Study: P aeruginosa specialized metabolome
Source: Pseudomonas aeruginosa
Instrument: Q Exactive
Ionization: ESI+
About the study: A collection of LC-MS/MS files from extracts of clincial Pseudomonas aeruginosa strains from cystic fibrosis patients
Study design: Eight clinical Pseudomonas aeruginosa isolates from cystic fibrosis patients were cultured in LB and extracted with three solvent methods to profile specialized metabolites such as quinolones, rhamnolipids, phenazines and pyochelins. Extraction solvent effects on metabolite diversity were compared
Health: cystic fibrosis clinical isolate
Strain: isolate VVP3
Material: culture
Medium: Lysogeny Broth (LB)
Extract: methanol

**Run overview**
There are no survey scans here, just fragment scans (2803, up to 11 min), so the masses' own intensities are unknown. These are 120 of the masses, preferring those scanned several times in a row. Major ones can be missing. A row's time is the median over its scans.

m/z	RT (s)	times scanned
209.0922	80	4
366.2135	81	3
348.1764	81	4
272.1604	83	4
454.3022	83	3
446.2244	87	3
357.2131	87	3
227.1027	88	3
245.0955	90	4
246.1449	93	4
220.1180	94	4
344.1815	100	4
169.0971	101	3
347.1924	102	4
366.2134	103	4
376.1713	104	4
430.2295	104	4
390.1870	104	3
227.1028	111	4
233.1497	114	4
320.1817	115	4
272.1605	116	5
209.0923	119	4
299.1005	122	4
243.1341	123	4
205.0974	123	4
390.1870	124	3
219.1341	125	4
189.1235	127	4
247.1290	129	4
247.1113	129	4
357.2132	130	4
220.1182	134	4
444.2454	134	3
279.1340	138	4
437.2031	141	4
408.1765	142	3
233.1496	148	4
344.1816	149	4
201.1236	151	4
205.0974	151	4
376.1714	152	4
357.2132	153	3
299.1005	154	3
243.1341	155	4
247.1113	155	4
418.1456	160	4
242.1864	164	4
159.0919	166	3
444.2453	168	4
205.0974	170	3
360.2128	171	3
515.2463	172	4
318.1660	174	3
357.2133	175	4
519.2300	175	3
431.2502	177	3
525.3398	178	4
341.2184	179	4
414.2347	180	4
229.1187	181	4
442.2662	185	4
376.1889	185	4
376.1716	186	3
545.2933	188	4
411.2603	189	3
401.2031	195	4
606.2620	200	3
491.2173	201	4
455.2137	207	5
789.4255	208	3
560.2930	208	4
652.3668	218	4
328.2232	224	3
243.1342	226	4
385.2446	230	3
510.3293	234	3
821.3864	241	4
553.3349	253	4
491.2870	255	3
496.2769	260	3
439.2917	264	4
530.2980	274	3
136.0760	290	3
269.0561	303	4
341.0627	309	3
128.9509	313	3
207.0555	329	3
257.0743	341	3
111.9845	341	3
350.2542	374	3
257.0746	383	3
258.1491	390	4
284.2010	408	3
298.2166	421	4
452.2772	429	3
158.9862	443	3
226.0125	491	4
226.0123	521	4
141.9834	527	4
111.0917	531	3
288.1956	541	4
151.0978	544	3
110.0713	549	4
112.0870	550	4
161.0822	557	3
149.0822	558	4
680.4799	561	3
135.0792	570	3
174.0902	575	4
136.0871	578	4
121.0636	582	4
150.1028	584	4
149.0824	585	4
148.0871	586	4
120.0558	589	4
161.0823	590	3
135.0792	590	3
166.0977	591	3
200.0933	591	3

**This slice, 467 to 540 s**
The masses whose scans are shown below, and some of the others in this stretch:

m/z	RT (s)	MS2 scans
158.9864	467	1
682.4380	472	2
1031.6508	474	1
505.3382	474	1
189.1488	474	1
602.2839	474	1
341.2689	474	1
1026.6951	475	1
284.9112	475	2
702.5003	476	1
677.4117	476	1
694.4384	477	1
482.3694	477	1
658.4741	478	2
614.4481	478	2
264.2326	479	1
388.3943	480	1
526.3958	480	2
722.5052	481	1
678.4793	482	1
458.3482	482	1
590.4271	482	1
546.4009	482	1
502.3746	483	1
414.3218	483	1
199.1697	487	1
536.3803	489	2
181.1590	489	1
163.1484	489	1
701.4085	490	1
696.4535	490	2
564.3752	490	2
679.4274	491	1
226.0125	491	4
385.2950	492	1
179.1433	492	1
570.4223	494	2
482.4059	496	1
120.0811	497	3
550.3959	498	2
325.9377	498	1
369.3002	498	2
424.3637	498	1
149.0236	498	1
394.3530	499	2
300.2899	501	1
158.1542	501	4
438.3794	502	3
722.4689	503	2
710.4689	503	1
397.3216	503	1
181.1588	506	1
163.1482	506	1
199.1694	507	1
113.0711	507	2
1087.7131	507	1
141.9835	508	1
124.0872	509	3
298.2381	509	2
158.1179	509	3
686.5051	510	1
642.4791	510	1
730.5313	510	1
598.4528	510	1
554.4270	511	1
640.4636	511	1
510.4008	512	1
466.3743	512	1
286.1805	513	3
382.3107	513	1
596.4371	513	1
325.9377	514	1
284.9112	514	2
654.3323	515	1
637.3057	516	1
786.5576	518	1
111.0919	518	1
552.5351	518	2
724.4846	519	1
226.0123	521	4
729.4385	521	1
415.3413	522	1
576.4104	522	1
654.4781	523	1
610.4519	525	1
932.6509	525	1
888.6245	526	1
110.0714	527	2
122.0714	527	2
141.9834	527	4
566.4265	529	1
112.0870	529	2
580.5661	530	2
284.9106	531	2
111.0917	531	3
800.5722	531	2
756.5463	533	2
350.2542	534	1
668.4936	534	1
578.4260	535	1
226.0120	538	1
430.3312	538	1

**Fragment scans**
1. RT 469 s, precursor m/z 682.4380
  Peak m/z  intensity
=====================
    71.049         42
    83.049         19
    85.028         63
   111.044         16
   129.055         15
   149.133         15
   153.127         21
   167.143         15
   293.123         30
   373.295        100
C33H64NO13+; most likely C33H60O13 as [M+NH4]+. No structure assigned. (p = 0.99).
Assigned peaks: 71.049 C4H7O+ | 83.049 C5H7O+ | 85.028 C4H5O2+ | 111.044 C6H7O2+ | 129.055 C6H9O3+ | 149.133 C11H17+ | 153.127 C10H17O+ | 167.143 C11H19O+ | 293.123 C12H21O8+ | 373.295 C21H41O5+

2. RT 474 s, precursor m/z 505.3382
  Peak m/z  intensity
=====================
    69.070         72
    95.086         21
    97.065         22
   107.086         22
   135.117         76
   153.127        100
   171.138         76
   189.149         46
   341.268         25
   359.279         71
[M+H]+ of C26H48O9. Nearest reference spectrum Rha-C10-C10, CCCCCCCC(CC(=O)O)OC(=O)CC(CCCCCCC)OC1OC(C)C(O)C(O)C1O; the fit is partial, so an isomer is as likely. Class: Lipids and lipid-like molecules / Fatty Acyls.
Assigned peaks: 95.086 C7H11+ | 97.065 C6H9O+ | 107.086 C8H11+ | 135.117 C10H15+ | 153.127 C10H17O+ | 171.138 C10H19O2+ | 189.149 C10H21O3+ | 341.268 C20H37O4+ (loss of C6H12O5) | 359.279 C20H39O5+ (loss of C6H10O4)

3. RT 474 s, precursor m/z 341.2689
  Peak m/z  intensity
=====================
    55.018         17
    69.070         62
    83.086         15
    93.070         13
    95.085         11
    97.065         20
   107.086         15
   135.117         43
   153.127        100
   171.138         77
The ion is C20H37O4+. (p = 1.00).
Assigned peaks: 55.018 C3H3O+ | 69.070 C5H9+ | 83.086 C6H11+ | 93.070 C7H9+ | 95.085 C7H11+ | 97.065 C6H9O+ | 107.086 C8H11+ | 135.117 C10H15+ | 153.127 C10H17O+ (loss of C10H20O3) | 171.138 C10H19O2+ (loss of C10H18O2)

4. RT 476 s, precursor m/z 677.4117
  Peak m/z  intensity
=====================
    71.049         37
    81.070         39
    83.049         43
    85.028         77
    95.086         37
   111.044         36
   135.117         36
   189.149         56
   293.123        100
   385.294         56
Best ion formula, uncertain: C34H61O13+. (p = 0.56).
Assigned peaks: 71.049 C4H7O+ | 81.070 C6H9+ | 83.049 C5H7O+ | 85.028 C4H5O2+ | 95.086 C7H11+ | 111.044 C6H7O2+ | 135.117 C10H15+ | 189.149 C10H21O3+ | 293.123 C12H21O8+ | 385.294 C22H41O5+

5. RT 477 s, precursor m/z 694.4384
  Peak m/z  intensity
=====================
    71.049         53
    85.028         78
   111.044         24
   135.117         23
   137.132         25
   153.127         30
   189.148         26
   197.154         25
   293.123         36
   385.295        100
Tentatively CCCCCCC=CCC(CC(=O)O)OC(=O)CC(CCCCCCC)OC1OC(C)C(O)C(O)C1OC1OC(C)C(O)C(O)C1O or a related isomer (C34H60O13, [M+NH4]+). (p = 0.52). Class: Fatty Acyls.
Assigned peaks: 71.049 C4H7O+ | 85.028 C4H5O2+ | 111.044 C6H7O2+ | 135.117 C10H15+ | 137.132 C10H17+ | 153.127 C10H17O+ | 189.148 C10H21O3+ | 197.154 C12H21O2+ | 293.123 C12H21O8+ | 385.295 C22H41O5+
Chance of each structure for C34H60O13 [M+NH4]+: CCCCCCC=CCC(CC(=O)O)OC(=O)CC(CCCCCCC)OC1OC(C)C(O)C(O)C1OC1OC(C)C(O)C(O)C1O 17% | CCCCCC=CCCC(CC(=O)OC(CCCCCCC)CC(=O)O)OC1OC(C)C(O)C(O)C1OC1OC(C)C(O)C(O)C1O 3% | not listed 80%

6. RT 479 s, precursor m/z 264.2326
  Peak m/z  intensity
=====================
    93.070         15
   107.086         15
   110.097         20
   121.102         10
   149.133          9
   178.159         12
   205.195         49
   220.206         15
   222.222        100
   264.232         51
The ion is C17H30NO+. (p = 0.95).
Assigned peaks: 93.070 C7H9+ (loss of C10H21NO) | 107.086 C8H11+ (loss of C9H19NO) | 110.097 C7H12N+ (loss of C10H18O) | 121.102 C9H13+ (loss of C8H17NO) | 149.133 C11H17+ (loss of C6H13NO) | 178.159 C12H20N+ (loss of C5H10O) | 205.195 C15H25+ (loss of C2H5NO) | 220.206 C15H26N+ (loss of C2H4O) | 222.222 C15H28N+ (loss of C2H2O) | 264.232 precursor

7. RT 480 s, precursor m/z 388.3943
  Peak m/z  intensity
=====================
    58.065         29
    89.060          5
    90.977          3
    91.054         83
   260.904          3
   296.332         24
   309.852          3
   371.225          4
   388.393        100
[M]+ of C27H50N: N-Benzyldimethylstearyl ammonium, CCCCCCCCCCCCCCCCCC[N+](C)(C)Cc1ccccc1, or an isomer much like it. (p = 0.97). Class: Benzene and substituted derivatives.
Assigned peaks: 58.065 C3H8N+ | 91.054 C7H7+ | 296.332 C20H42N+ (loss of C7H8) | 388.393 precursor

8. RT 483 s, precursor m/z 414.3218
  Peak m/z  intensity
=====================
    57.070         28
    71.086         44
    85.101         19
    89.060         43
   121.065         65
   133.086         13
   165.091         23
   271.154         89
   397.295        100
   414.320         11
The ion is C23H44NO5+. (p = 1.00).
Assigned peaks: 57.070 C4H9+ | 71.086 C5H11+ | 85.101 C6H13+ | 121.065 C8H9O+ | 165.091 C10H13O2+ | 271.154 C14H23O5+ (loss of C9H21N) | 397.295 C23H41O5+ (loss of NH3) | 414.320 precursor

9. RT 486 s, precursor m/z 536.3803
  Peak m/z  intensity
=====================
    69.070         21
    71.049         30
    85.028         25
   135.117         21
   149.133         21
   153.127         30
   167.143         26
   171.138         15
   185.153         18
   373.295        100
C27H54NO9+; most likely C27H50O9 as [M+NH4]+. No structure assigned. (p = 0.99). Class: Fatty Acyls.
Assigned peaks: 69.070 C5H9+ | 71.049 C4H7O+ | 85.028 C4H5O2+ | 135.117 C10H15+ | 149.133 C11H17+ | 153.127 C10H17O+ | 167.143 C11H19O+ | 171.138 C10H19O2+ | 185.153 C11H21O2+ | 373.295 C21H41O5+ (loss of C6H13NO4)
Chance of each structure for C27H50O9 [M+NH4]+: CCCCCCCCC(CC(=O)OC(CCCCCCC)CC(=O)O)OC1OC(C)C(O)C(O)C1O 7% | CCCCCCCCC(CC(=O)O)OC(=O)CC(CCCCCCC)OC1OC(C)C(O)C(O)C1O (in silico) 3% | not listed 90%

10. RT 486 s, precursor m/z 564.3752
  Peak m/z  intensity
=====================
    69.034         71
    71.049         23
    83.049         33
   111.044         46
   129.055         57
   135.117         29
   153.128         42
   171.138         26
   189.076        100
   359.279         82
C28H54NO10+; most likely C28H50O10 as [M+NH4]+. No structure assigned. (p = 0.98).
Assigned peaks: 69.034 C4H5O+ | 71.049 C4H7O+ | 83.049 C5H7O+ | 111.044 C6H7O2+ | 129.055 C6H9O3+ | 135.117 C10H15+ | 153.128 C10H17O+ | 171.138 C10H19O2+ | 189.076 C8H13O5+ | 359.279 C20H39O5+
Chance of each structure for C28H50O10 [M+NH4]+: CCCCCCCC(CC(=O)O)OC(=O)CC(CCCCCCC)OC1OC(C)C(O)C(OC(C)=O)C1O (in silico) 16% | CCCCCCCC(CC(=O)O)OC(=O)CC(CCCCCCC)OC1OC(C)C(OC(C)=O)C(O)C1O (in silico) 3% | not listed 81%

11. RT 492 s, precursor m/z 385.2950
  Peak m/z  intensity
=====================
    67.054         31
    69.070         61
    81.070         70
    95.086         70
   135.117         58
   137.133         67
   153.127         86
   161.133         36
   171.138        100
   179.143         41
Best ion formula, uncertain: C22H41O5+. (p = 0.72).
Assigned peaks: 67.054 C5H7+ | 69.070 C5H9+ | 81.070 C6H9+ | 95.086 C7H11+ | 135.117 C10H15+ | 137.133 C10H17+ | 153.127 C10H17O+ | 161.133 C12H17+ | 171.138 C10H19O2+ | 179.143 C12H19O+

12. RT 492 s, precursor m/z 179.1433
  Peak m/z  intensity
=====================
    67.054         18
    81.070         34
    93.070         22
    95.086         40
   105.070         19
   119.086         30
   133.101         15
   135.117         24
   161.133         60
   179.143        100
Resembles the [M+H-2H2O]+ spectrum of 12-Hydroxy lauric acid (O=C(O)CCCCCCCCCCCO, m/z 181.1587); the precursor differs by -H2. That gives C12H19O+. The scaffold is a hypothesis.
Assigned peaks: 67.054 C5H7+ (loss of C7H12O) | 81.070 C6H9+ (loss of C6H10O) | 93.070 C7H9+ (loss of C5H10O) | 95.086 C7H11+ (loss of C5H8O) | 105.070 C8H9+ (loss of C4H10O) | 119.086 C9H11+ (loss of C3H8O) | 133.101 C10H13+ (loss of C2H6O) | 135.117 C10H15+ (loss of C2H4O) | 161.133 C12H17+ (loss of H2O) | 179.143 precursor

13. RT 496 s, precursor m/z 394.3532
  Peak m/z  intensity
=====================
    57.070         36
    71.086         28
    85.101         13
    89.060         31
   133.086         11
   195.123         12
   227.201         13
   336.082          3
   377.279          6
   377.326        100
C21H48NO5+; most likely C21H44O5 as [M+NH4]+. No structure assigned. (p = 0.97). Class: Organooxygen compounds.
Assigned peaks: 57.070 C4H9+ | 71.086 C5H11+ | 85.101 C6H13+ | 195.123 C8H19O5+ (loss of C13H29N) | 377.326 C21H45O5+ (loss of NH3)
Chance of each structure for C21H44O5 [M+NH4]+: 2-[2-[2-(2-tridecoxyethoxy)ethoxy]ethoxy]ethanol, CCCCCCCCCCCCCOCCOCCOCCOCCO 49% | 2-[2-[2-[2-(11-methyldodecoxy)ethoxy]ethoxy]ethoxy]ethanol, CC(C)CCCCCCCCCCOCCOCCOCCOCCO 6% | not listed 45%

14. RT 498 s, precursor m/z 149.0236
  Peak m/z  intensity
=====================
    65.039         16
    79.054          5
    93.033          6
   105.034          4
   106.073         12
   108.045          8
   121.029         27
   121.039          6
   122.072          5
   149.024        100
The ion is C8H5O3+. (p = 0.98).
Assigned peaks: 65.039 C5H5+ (loss of C3O3) | 93.033 C6H5O+ (loss of C2O2) | 105.034 C7H5O+ (loss of CO2) | 121.029 C7H5O2+ (loss of CO) | 149.024 precursor

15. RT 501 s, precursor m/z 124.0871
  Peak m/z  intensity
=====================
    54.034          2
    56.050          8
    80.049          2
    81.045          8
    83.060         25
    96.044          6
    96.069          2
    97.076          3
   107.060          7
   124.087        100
The ion is C6H10N3+. (p = 1.00).
Assigned peaks: 54.034 C3H4N+ (loss of C3H6N2) | 56.050 C3H6N+ (loss of C3H4N2) | 80.049 C5H6N+ (loss of CH4N2) | 81.045 C4H5N2+ (loss of C2H5N) | 83.060 C4H7N2+ (loss of C2H3N) | 97.076 C5H9N2+ (loss of HCN) | 107.060 C6H7N2+ (loss of NH3) | 124.087 precursor

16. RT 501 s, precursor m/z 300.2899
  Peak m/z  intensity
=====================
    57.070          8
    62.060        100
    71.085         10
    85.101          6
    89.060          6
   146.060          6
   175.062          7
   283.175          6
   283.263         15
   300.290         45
Lipid: NAE 16:0 (C18H37NO2, [M+H]+). The spectrum gives chain length, not branching or attachment site.
Assigned peaks: 57.070 C4H9+ | 62.060 C2H8NO+ | 71.085 C5H11+ | 85.101 C6H13+ | 283.263 C18H35O2+ (loss of NH3) | 300.290 precursor

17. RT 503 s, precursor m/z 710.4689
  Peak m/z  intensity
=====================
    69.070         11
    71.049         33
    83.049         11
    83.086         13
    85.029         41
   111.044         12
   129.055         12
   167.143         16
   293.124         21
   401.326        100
C35H68NO13+; most likely C35H64O13 as [M+NH4]+. No structure assigned. (p = 0.94).
Assigned peaks: 69.070 C5H9+ | 71.049 C4H7O+ | 83.049 C5H7O+ | 83.086 C6H11+ | 85.029 C4H5O2+ | 111.044 C6H7O2+ | 129.055 C6H9O3+ | 167.143 C11H19O+ | 401.326 C23H45O5+
Chance of each structure for C35H64O13 [M+NH4]+: CCCCCCCCCC(CC(=O)O)OC(=O)CC(CCCCCCCC)OC1OC(C)C(O)C(O)C1OC1OC(C)C(O)C(O)C1O (in silico) 8% | CCCCCCCCCC(CC(=O)OC(CCCCCCCC)CC(=O)O)OC1OC(C)C(O)C(O)C1OC1OC(C)C(O)C(O)C1O (in silico) 3% | not listed 89%

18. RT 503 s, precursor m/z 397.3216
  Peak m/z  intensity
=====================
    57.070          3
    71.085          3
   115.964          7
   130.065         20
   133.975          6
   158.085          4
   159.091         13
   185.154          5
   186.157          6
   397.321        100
By mass alone: 159.091 C10H11N2+, 130.065 C9H8N+, 71.085 C5H11+, 57.070 C4H9+. Commonly read as 159.091 (tryptophan immonium), 130.065 (indole methylene), though other structures fit. No confident formula. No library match.

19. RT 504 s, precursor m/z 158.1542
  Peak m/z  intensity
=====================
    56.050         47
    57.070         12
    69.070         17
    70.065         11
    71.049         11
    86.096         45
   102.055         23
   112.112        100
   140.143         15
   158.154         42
The ion is C9H20NO+. (p = 1.00).
Assigned peaks: 56.050 C3H6N+ (loss of C6H14O) | 57.070 C4H9+ (loss of C5H11NO) | 69.070 C5H9+ (loss of C4H11NO) | 70.065 C4H8N+ (loss of C5H12O) | 71.049 C4H7O+ (loss of C5H13N) | 86.096 C5H12N+ (loss of C4H8O) | 112.112 C7H14N+ (loss of C2H6O) | 140.143 C9H18N+ (loss of H2O) | 158.154 precursor

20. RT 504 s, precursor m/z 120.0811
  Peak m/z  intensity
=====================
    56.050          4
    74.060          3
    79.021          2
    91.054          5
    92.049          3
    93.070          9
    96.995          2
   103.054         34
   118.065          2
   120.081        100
The ion is C8H10N+. Possibly formed in the source. (p = 1.00).
Assigned peaks: 56.050 C3H6N+ (loss of C5H4) | 91.054 C7H7+ (loss of CH3N) | 92.049 C6H6N+ (loss of C2H4) | 93.070 C7H9+ (loss of HCN) | 103.054 C8H7+ (loss of NH3) | 120.081 precursor

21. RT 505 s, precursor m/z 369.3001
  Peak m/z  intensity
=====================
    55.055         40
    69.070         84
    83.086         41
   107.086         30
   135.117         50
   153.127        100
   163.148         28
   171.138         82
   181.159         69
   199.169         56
The ion is C22H41O4+. (p = 0.99).
Assigned peaks: 55.055 C4H7+ | 69.070 C5H9+ | 83.086 C6H11+ | 107.086 C8H11+ | 135.117 C10H15+ | 153.127 C10H17O+ | 163.148 C12H19+ | 171.138 C10H19O2+ (loss of C12H22O2) | 181.159 C12H21O+ (loss of C10H20O3) | 199.169 C12H23O2+ (loss of C10H18O2)

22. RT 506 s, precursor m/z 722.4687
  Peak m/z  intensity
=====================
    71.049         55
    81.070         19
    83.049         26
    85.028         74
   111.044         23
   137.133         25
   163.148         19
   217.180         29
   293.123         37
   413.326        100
C36H68NO13+; most likely C36H64O13 as [M+NH4]+. No structure assigned. (p = 0.99).
Assigned peaks: 71.049 C4H7O+ | 81.070 C6H9+ | 83.049 C5H7O+ | 85.028 C4H5O2+ | 111.044 C6H7O2+ | 137.133 C10H17+ | 163.148 C12H19+ | 217.180 C12H25O3+ | 293.123 C12H21O8+ | 413.326 C24H45O5+

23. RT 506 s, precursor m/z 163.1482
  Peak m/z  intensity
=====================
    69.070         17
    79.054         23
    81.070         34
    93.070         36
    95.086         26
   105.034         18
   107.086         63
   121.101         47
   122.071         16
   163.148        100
The ion is C12H19+. Possibly formed in the source. (p = 0.99).
Assigned peaks: 69.070 C5H9+ (loss of C7H10) | 79.054 C6H7+ (loss of C6H12) | 81.070 C6H9+ (loss of C6H10) | 93.070 C7H9+ (loss of C5H10) | 95.086 C7H11+ (loss of C5H8) | 107.086 C8H11+ (loss of C4H8) | 121.101 C9H13+ (loss of C3H6) | 163.148 precursor

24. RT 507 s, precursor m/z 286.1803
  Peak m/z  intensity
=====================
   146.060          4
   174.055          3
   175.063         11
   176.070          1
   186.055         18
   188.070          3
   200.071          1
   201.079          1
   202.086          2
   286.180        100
C18H24NO2+; most likely C18H23NO2 as [M+H]+. No structure assigned. (p = 0.96). Class: Quinolines and derivatives.
Assigned peaks: 146.060 C9H8NO+ (loss of C9H16O) | 174.055 C10H8NO2+ (loss of C8H16) | 175.063 C10H9NO2+• | 176.070 C10H10NO2+ (loss of C8H14) | 186.055 C11H8NO2+ (loss of C7H16) | 188.070 C11H10NO2+ (loss of C7H14) | 200.071 C12H10NO2+ (loss of C6H14) | 202.086 C12H12NO2+ (loss of C6H12) | 286.180 precursor

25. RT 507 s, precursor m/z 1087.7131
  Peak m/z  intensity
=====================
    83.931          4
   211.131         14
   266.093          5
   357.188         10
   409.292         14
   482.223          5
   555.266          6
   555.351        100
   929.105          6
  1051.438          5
The ion is C56H104NaO18+. Another ion of the same compound would help confirm this. Much of the strong signal is not assigned to this ion.

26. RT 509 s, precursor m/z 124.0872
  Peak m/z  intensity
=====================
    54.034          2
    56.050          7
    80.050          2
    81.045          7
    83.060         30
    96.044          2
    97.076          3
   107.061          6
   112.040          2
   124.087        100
The ion is C6H10N3+. (p = 1.00).
Assigned peaks: 54.034 C3H4N+ (loss of C3H6N2) | 56.050 C3H6N+ (loss of C3H4N2) | 80.050 C5H6N+ (loss of CH4N2) | 81.045 C4H5N2+ (loss of C2H5N) | 83.060 C4H7N2+ (loss of C2H3N) | 97.076 C5H9N2+ (loss of HCN) | 107.061 C6H7N2+ (loss of NH3) | 124.087 precursor

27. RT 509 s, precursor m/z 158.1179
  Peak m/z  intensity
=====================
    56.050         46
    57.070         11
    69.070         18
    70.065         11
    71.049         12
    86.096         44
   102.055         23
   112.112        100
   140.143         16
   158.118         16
C8H16NO2+; most likely C8H15NO2 as [M+H]+. No structure assigned. (p = 0.79). Class: Carboxylic acids and derivatives.
Assigned peaks: 56.050 C3H6N+ (loss of C5H10O2) | 57.070 C4H9+ (loss of C4H7NO2) | 69.070 C5H9+ (loss of C3H7NO2) | 70.065 C4H8N+ (loss of C4H8O2) | 71.049 C4H7O+ (loss of C4H9NO) | 86.096 C5H12N+ (loss of C3H4O2) | 102.055 C4H8NO2+ (loss of C4H8) | 112.112 C7H14N+ (loss of CH2O2) | 158.118 precursor

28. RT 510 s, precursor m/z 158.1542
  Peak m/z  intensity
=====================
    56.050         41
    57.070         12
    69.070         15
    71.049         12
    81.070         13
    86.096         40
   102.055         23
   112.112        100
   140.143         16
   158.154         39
The ion is C9H20NO+. (p = 1.00).
Assigned peaks: 56.050 C3H6N+ (loss of C6H14O) | 57.070 C4H9+ (loss of C5H11NO) | 69.070 C5H9+ (loss of C4H11NO) | 71.049 C4H7O+ (loss of C5H13N) | 81.070 C6H9+ | 86.096 C5H12N+ (loss of C4H8O) | 112.112 C7H14N+ (loss of C2H6O) | 140.143 C9H18N+ (loss of H2O) | 158.154 precursor

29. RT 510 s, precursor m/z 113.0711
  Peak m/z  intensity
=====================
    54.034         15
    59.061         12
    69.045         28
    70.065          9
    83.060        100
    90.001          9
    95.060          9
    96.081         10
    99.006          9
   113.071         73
The ion is C5H9N2O+. (p = 1.00).
Assigned peaks: 54.034 C3H4N+ (loss of C2H5NO) | 59.061 C2H7N2+ (loss of C3H2O) | 69.045 C3H5N2+ (loss of C2H4O) | 70.065 C4H8N+ (loss of HNCO) | 83.060 C4H7N2+ (loss of CH2O) | 95.060 C5H7N2+ (loss of H2O) | 113.071 precursor

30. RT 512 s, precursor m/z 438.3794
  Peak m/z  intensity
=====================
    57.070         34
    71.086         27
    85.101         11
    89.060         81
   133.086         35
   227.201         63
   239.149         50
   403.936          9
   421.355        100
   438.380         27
C23H52NO6+; most likely C23H48O6 as [M+NH4]+. No structure assigned. (p = 0.90). Class: Organooxygen compounds.
Assigned peaks: 57.070 C4H9+ | 71.086 C5H11+ | 85.101 C6H13+ | 227.201 C14H27O2+ | 239.149 C10H23O6+ (loss of C13H29N) | 438.380 precursor
Chance of each structure for C23H48O6 [M+NH4]+: 2-[2-[2-[2-(2-tridecoxyethoxy)ethoxy]ethoxy]ethoxy]ethanol, CCCCCCCCCCCCCOCCOCCOCCOCCOCCO 45% | not listed 55%

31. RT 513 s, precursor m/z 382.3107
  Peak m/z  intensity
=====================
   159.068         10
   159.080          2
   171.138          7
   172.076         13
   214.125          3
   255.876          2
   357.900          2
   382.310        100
Best ion formula, uncertain: C26H40NO+. (p = 0.61).
Assigned peaks: 159.068 C10H9NO+• | 159.080 C11H11O+ | 172.076 C11H10NO+ | 382.310 precursor
Chance of each structure for C26H39NO [M+H]+: 2-[(E)-dodec-1-enyl]-1-pentylquinolin-4-one, CCCCCCCCCCC=Cc1cc(=O)c2ccccc2n1CCCCC 39% | 1-propyl-2-[(E)-tetradec-1-enyl]quinolin-4-one, CCCCCCCCCCCCC=Cc1cc(=O)c2ccccc2n1CCC 11% | not listed 50%

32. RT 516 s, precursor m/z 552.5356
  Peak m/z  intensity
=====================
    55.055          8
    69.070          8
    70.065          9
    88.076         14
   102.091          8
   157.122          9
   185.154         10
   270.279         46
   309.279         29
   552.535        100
Best ion formula, uncertain: C35H70NO3+. (p = 0.80).
Assigned peaks: 55.055 C4H7+ | 69.070 C5H9+ | 70.065 C4H8N+ | 88.076 C4H10NO+ | 102.091 C5H12NO+ | 157.122 C9H17O2+ | 185.154 C11H21O2+ | 270.279 C17H36NO+ | 309.279 C20H37O2+ | 552.535 precursor

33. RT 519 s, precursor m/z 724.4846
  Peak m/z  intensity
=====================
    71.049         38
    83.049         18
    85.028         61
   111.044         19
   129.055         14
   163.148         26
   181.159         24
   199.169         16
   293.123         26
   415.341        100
Tentatively CCCCCCCCCC(CC(=O)O)OC(=O)CC(CCCCCCCCC)OC1OC(C)C(O)C(O)C1OC1OC(C)C(O)C(O)C1O or a related isomer (C36H66O13, [M+NH4]+). (p = 0.52). Class: Fatty Acyls.
Assigned peaks: 71.049 C4H7O+ | 83.049 C5H7O+ | 85.028 C4H5O2+ | 111.044 C6H7O2+ | 129.055 C6H9O3+ | 163.148 C12H19+ | 181.159 C12H21O+ | 199.169 C12H23O2+ | 293.123 C12H21O8+ | 415.341 C24H47O5+
Chance of each structure for C36H66O13 [M+NH4]+: CCCCCCCCCC(CC(=O)O)OC(=O)CC(CCCCCCCCC)OC1OC(C)C(O)C(O)C1OC1OC(C)C(O)C(O)C1O 23% | not listed 77%

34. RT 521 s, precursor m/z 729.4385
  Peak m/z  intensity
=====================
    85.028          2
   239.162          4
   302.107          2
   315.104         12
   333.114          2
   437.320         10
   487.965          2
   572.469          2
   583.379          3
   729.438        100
Comes out with scan 33, and the two masses fit one molecule, C36H66O13, as [M+NH4]+ there and [M+Na]+ here. The ion is then C36H66NaO13+.
Assigned peaks: 85.028 C4H5O2+ | 239.162 C12H24NaO3+ | 315.104 C12H20NaO8+ | 729.438 precursor
Chance of each structure for C36H66O13 [M+Na]+: CCCCCCCCCC(CC(=O)O)OC(=O)CC(CCCCCCCCC)OC1OC(C)C(O)C(O)C1OC1OC(C)C(O)C(O)C1O 48% | not listed 52%

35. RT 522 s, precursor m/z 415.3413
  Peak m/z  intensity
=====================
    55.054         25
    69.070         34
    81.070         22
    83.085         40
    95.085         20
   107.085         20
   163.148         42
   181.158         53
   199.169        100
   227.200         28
The ion is C24H47O5+. (p = 0.95). Class: Fatty Acyls. Possibly formed in the source.
Assigned peaks: 55.054 C4H7+ | 69.070 C5H9+ | 81.070 C6H9+ | 83.085 C6H11+ | 95.085 C7H11+ | 107.085 C8H11+ | 163.148 C12H19+ | 181.158 C12H21O+ | 199.169 C12H23O2+ | 227.200 C14H27O2+ (loss of C10H20O3)

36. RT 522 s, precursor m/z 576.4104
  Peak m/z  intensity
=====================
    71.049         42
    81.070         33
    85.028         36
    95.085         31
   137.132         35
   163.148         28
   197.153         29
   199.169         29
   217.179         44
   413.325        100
C30H58NO9+; most likely C30H54O9 as [M+NH4]+. No structure assigned. (p = 0.99). Class: Fatty Acyls.
Assigned peaks: 71.049 C4H7O+ | 81.070 C6H9+ | 85.028 C4H5O2+ | 95.085 C7H11+ | 137.132 C10H17+ | 163.148 C12H19+ | 197.153 C12H21O2+ | 199.169 C12H23O2+ | 217.179 C12H25O3+ | 413.325 C24H45O5+ (loss of C6H13NO4)

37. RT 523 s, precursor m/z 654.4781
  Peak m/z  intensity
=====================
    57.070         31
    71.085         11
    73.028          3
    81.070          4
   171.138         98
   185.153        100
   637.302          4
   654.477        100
C33H68NO11+; most likely C33H64O11 as [M+NH4]+. No structure assigned. (p = 0.98). Class: Fatty Acyls.
Assigned peaks: 57.070 C4H9+ | 71.085 C5H11+ | 81.070 C6H9+ | 171.138 C10H19O2+ | 185.153 C11H21O2+ | 654.477 precursor
Chance of each structure for C33H64O11 [M+NH4]+: CCCCCCCCC(=O)OCCOCCOCCOCCOCCOCCOCCOCCOC(=O)CCCCCCC 48% | CCCCCCCCC(=O)OCCOCCOCCOCCOCCOCCOCCOCCOC(=O)C(CC)CCCC 9% | not listed 43%

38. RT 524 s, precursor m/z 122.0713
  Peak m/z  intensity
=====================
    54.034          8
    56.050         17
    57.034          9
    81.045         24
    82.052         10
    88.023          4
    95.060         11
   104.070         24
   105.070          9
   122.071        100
Best ion formula, uncertain: C6H8N3+. (p = 0.65).
Assigned peaks: 54.034 C3H4N+ (loss of C3H4N2) | 56.050 C3H6N+ (loss of C3H2N2) | 81.045 C4H5N2+ (loss of C2H3N) | 95.060 C5H7N2+ (loss of HCN) | 122.071 precursor

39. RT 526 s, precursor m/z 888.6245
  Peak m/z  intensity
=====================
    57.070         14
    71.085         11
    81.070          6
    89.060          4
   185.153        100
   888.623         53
C44H90NO16+; most likely C44H86O16 as [M+NH4]+. No structure assigned. (p = 0.92).
Assigned peaks: 57.070 C4H9+ | 71.085 C5H11+ | 81.070 C6H9+ | 185.153 C11H21O2+ | 888.623 precursor
Chance of each structure for C44H86O16 [M+NH4]+: CCCCCCCCC(=O)OCCOCCOCCOCCOCCOCCOCCOCCOCCOCCOCCOCCOCCOC(=O)CCCCCCCC (in silico) 20% | not listed 80%

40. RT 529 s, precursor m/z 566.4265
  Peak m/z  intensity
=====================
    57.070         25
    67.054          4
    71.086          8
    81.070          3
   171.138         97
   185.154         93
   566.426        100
The ion is C29H60NO9+. (p = 0.99).
Assigned peaks: 57.070 C4H9+ | 67.054 C5H7+ | 71.086 C5H11+ | 171.138 C10H19O2+ | 185.154 C11H21O2+ | 566.426 precursor

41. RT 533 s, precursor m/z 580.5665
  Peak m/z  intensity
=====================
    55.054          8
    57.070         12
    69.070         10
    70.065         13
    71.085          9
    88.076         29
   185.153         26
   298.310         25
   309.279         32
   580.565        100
The ion is C37H74NO3+. (p = 0.95).
Assigned peaks: 55.054 C4H7+ | 57.070 C4H9+ | 69.070 C5H9+ | 70.065 C4H8N+ | 71.085 C5H11+ | 88.076 C4H10NO+ | 185.153 C11H21O2+ | 298.310 C19H40NO+ | 309.279 C20H37O2+ | 580.565 precursor
Chance of each structure for C37H74NO3 [M]+: CCCCCCCCC=CCCCCCCCC(=O)OCC[N+](C)(CCO)CCCCCCCCCCCCCC (in silico) 12% | not listed 88%

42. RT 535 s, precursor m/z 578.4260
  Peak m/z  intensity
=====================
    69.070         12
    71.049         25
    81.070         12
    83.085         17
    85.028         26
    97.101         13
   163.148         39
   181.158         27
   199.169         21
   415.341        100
C30H60NO9+; most likely C30H56O9 as [M+NH4]+. No structure assigned. (p = 1.00). Class: Fatty Acyls.
Assigned peaks: 69.070 C5H9+ | 71.049 C4H7O+ | 81.070 C6H9+ | 83.085 C6H11+ | 85.028 C4H5O2+ | 97.101 C7H13+ | 163.148 C12H19+ | 181.158 C12H21O+ | 199.169 C12H23O2+ | 415.341 C24H47O5+ (loss of C6H13NO4)
Chance of each structure for C30H56O9 [M+NH4]+: CCCCCCCCCC(CC(=O)O)OC(=O)CC(CCCCCCCCC)OC1OC(C)C(O)C(O)C1O 27% | not listed 73%

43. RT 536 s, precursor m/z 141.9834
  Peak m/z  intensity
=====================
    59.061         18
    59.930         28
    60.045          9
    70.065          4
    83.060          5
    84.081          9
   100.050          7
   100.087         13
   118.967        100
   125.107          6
Likely chromium adduct ion: CrC2H6N2O2+. This scan alone may not settle the call. (p = 0.69)

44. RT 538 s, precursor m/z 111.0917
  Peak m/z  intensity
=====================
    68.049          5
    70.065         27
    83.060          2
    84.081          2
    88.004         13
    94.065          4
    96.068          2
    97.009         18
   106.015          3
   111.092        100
The ion is C6H11N2+. (p = 1.00).
Assigned peaks: 68.049 C4H6N+ (loss of C2H5N) | 70.065 C4H8N+ (loss of C2H3N) | 83.060 C4H7N2+ (loss of C2H4) | 84.081 C5H10N+ (loss of HCN) | 94.065 C6H8N+ (loss of NH3) | 111.092 precursor

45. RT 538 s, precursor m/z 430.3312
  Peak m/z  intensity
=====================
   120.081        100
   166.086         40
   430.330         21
C27H44NO3+; most likely C27H43NO3 as [M+H]+. No structure assigned. (p = 0.98). Class: Carboxylic acids and derivatives.
Assigned peaks: 120.081 C8H10N+ | 166.086 C9H12NO2+ | 430.330 precursor

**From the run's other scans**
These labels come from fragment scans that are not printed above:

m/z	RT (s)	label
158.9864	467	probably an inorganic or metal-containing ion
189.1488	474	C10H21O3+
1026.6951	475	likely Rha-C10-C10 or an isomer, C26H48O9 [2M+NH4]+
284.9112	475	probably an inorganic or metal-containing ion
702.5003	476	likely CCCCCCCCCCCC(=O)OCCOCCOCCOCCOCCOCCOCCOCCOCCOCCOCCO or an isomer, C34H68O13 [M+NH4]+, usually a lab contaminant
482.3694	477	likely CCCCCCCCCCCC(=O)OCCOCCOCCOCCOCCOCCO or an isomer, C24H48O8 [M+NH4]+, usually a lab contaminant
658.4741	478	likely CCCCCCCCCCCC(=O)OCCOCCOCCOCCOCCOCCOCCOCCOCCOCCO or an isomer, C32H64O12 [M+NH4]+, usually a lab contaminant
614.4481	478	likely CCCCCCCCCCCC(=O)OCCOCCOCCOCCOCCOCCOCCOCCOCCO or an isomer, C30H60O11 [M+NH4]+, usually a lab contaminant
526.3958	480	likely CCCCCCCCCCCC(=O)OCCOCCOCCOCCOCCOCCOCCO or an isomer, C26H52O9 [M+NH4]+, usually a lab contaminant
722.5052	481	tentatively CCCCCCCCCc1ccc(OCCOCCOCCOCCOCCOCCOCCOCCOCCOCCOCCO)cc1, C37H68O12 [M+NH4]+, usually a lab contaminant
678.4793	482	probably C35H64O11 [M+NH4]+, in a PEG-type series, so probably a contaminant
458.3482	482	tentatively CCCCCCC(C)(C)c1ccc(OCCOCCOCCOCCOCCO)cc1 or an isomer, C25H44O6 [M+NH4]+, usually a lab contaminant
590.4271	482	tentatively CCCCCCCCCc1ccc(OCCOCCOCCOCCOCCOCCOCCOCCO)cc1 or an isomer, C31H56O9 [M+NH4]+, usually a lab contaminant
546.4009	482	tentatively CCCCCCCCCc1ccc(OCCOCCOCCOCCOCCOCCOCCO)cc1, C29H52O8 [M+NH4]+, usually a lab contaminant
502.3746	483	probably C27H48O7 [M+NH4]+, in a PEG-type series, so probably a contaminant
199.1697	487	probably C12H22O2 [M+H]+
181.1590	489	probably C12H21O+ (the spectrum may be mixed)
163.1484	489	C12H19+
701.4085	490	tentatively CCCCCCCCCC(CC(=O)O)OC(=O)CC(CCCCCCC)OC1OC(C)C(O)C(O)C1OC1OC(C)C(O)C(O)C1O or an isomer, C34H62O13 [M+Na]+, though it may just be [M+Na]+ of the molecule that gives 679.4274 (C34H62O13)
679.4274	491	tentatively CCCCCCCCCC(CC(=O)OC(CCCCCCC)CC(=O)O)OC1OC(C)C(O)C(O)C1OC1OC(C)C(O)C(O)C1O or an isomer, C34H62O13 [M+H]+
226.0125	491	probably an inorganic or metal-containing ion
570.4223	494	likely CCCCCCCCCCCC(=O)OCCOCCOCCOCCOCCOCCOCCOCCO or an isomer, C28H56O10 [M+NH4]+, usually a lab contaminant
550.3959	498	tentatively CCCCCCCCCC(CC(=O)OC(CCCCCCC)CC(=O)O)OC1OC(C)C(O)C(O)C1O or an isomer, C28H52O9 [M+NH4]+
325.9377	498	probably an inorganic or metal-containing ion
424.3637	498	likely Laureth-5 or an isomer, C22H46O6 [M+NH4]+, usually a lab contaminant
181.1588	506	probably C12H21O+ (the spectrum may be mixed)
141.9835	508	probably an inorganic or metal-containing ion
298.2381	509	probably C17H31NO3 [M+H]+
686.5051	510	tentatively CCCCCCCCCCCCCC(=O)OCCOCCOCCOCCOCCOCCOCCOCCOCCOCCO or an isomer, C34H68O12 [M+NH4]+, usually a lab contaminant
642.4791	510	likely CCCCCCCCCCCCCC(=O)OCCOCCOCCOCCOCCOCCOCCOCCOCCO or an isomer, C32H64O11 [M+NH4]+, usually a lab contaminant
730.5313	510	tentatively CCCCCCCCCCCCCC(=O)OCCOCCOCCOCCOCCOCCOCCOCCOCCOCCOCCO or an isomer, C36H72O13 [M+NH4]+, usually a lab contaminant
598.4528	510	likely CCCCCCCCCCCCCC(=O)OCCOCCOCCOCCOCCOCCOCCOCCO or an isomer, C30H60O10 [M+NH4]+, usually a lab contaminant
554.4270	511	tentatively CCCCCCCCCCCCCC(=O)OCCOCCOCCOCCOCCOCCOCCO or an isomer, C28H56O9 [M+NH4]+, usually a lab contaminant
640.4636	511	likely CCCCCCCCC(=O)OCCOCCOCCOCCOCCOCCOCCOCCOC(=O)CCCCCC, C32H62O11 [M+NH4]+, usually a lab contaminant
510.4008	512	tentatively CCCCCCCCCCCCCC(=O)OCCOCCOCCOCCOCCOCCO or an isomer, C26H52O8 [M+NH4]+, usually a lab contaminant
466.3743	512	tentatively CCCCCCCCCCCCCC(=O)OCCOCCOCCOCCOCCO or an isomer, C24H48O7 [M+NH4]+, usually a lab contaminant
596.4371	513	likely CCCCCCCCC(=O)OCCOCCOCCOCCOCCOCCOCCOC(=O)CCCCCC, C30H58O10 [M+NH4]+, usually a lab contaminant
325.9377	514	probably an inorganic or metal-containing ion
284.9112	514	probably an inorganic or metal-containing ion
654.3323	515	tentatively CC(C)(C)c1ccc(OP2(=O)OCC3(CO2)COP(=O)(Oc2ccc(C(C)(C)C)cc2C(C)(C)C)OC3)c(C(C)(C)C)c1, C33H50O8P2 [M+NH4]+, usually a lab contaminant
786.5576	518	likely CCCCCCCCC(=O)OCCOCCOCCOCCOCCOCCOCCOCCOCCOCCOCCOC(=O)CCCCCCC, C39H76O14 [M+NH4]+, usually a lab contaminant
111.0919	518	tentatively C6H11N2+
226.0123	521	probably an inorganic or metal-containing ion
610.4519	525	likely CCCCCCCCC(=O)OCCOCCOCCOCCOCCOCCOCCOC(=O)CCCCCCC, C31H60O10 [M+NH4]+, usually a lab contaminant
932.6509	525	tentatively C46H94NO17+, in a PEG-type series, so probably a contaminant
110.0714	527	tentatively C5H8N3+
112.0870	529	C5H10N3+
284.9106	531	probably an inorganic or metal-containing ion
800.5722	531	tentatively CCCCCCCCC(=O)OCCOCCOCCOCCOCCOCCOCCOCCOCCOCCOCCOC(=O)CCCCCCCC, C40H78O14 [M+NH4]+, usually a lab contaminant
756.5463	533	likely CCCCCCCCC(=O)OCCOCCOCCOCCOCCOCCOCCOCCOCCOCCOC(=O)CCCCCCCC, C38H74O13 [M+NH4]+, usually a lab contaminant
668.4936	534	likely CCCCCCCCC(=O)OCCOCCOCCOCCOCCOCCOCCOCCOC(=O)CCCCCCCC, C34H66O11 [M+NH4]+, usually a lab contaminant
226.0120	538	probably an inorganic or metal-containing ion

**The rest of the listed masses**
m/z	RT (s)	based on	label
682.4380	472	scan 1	probably C33H60O13 [M+NH4]+
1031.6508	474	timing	probably [2M+Na]+ of the molecule that gives 1026.6951 (likely Rha-C10-C10 or an isomer)
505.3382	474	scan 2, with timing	probably [M+H]+ of the molecule that gives 1026.6951 (likely Rha-C10-C10 or an isomer)
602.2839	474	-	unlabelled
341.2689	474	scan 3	C20H37O4+
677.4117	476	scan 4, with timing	probably [M+H]+ of the molecule that gives 694.4384 (C34H60O13)
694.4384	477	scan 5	tentatively CCCCCCC=CCC(CC(=O)O)OC(=O)CC(CCCCCCC)OC1OC(C)C(O)C(O)C1OC1OC(C)C(O)C(O)C1O or an isomer, C34H60O13 [M+NH4]+
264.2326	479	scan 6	C17H30NO+
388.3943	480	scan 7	N-Benzyldimethylstearyl ammonium or an isomer, C27H50N [M]+, usually a lab contaminant
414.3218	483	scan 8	C23H44NO5+, in a PEG-type series, so probably a contaminant
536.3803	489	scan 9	probably C27H50O9 [M+NH4]+
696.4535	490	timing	probably [M+NH4]+ of the molecule that gives 679.4274 (C34H62O13)
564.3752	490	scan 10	probably C28H50O10 [M+NH4]+
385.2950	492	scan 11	tentatively C22H41O5+
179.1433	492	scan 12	C12H19O+
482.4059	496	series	probably an ethoxylated polymer, in a series with steps of C2H4O
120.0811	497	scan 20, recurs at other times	C8H10N+ (perhaps background, or a peak's tail)
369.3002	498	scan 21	C22H41O4+
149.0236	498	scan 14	C8H5O3+
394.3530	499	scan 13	probably C21H44O5 [M+NH4]+, in a PEG-type series, so probably a contaminant
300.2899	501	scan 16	NAE 16:0, C18H37NO2 [M+H]+
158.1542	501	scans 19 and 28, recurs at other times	C9H20NO+ (perhaps background, or a peak's tail)
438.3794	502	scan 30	probably C23H48O6 [M+NH4]+, in a PEG-type series, so probably a contaminant
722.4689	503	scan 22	probably C36H64O13 [M+NH4]+
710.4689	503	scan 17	probably C35H64O13 [M+NH4]+
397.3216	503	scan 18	unlabelled
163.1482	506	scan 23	C12H19+
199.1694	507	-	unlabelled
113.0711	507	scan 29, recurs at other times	C5H9N2O+ (perhaps background, or a peak's tail)
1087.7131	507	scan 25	probably C56H104NaO18+ (the spectrum may be mixed)
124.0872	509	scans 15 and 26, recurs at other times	C6H10N3+ (perhaps background, or a peak's tail)
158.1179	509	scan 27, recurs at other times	probably C8H15NO2 [M+H]+ (perhaps background, or a peak's tail)
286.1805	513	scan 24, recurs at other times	probably C18H23NO2 [M+H]+ (perhaps background, or a peak's tail)
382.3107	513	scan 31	tentatively C26H40NO+
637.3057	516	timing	probably [M+H]+ of the molecule that gives 654.3323 (C33H50O8P2), usually a lab contaminant
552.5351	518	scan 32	tentatively C35H70NO3+
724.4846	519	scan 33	tentatively CCCCCCCCCC(CC(=O)O)OC(=O)CC(CCCCCCCCC)OC1OC(C)C(O)C(O)C1OC1OC(C)C(O)C(O)C1O or an isomer, C36H66O13 [M+NH4]+
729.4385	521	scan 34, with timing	probably [M+Na]+ of the molecule that gives 724.4846 (C36H66O13)
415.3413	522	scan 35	C24H47O5+
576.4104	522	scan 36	probably C30H54O9 [M+NH4]+
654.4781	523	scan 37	probably C33H64O11 [M+NH4]+, in a PEG-type series, so probably a contaminant
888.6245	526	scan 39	probably C44H86O16 [M+NH4]+, in a PEG-type series, so probably a contaminant
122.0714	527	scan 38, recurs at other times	tentatively C6H8N3+ (perhaps background, or a peak's tail)
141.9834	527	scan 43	probably a chromium adduct ion
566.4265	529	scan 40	C29H60NO9+, in a PEG-type series, so probably a contaminant
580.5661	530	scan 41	C37H74NO3+
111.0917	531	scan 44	C6H11N2+
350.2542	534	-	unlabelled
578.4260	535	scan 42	probably C30H56O9 [M+NH4]+
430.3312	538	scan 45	probably C27H43NO3 [M+H]+

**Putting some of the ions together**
- At 475 s, 3 masses probably come from one molecule, likely Rha-C10-C10 or an isomer (C26H48O9): 1026.6951 [2M+NH4]+, 505.3382 [M+H]+ and 1031.6508 [2M+Na]+.
- At 477 s, 2 masses probably come from one molecule, tentatively CCCCCCC=CCC(CC(=O)O)OC(=O)CC(CCCCCCC)OC1OC(C)C(O)C(O)C1OC1OC(C)C(O)C(O)C1O or an isomer (C34H60O13): 694.4384 [M+NH4]+ and 677.4117 [M+H]+.
- At 491 s, 2 masses probably come from one molecule, tentatively CCCCCCCCCC(CC(=O)OC(CCCCCCC)CC(=O)O)OC1OC(C)C(O)C(O)C1OC1OC(C)C(O)C(O)C1O or an isomer (C34H62O13): 679.4274 [M+H]+ and 696.4535 [M+NH4]+.
- At 515 s, 2 masses probably come from one molecule, tentatively CC(C)(C)c1ccc(OP2(=O)OCC3(CO2)COP(=O)(Oc2ccc(C(C)(C)C)cc2C(C)(C)C)OC3)c(C(C)(C)C)c1 (C33H50O8P2), usually a lab contaminant: 654.3323 [M+NH4]+ and 637.3057 [M+H]+.
- At 519 s, 2 masses probably come from one molecule, tentatively CCCCCCCCCC(CC(=O)O)OC(=O)CC(CCCCCCCCC)OC1OC(C)C(O)C(O)C1OC1OC(C)C(O)C(O)C1O or an isomer (C36H66O13): 724.4846 [M+NH4]+ and 729.4385 [M+Na]+.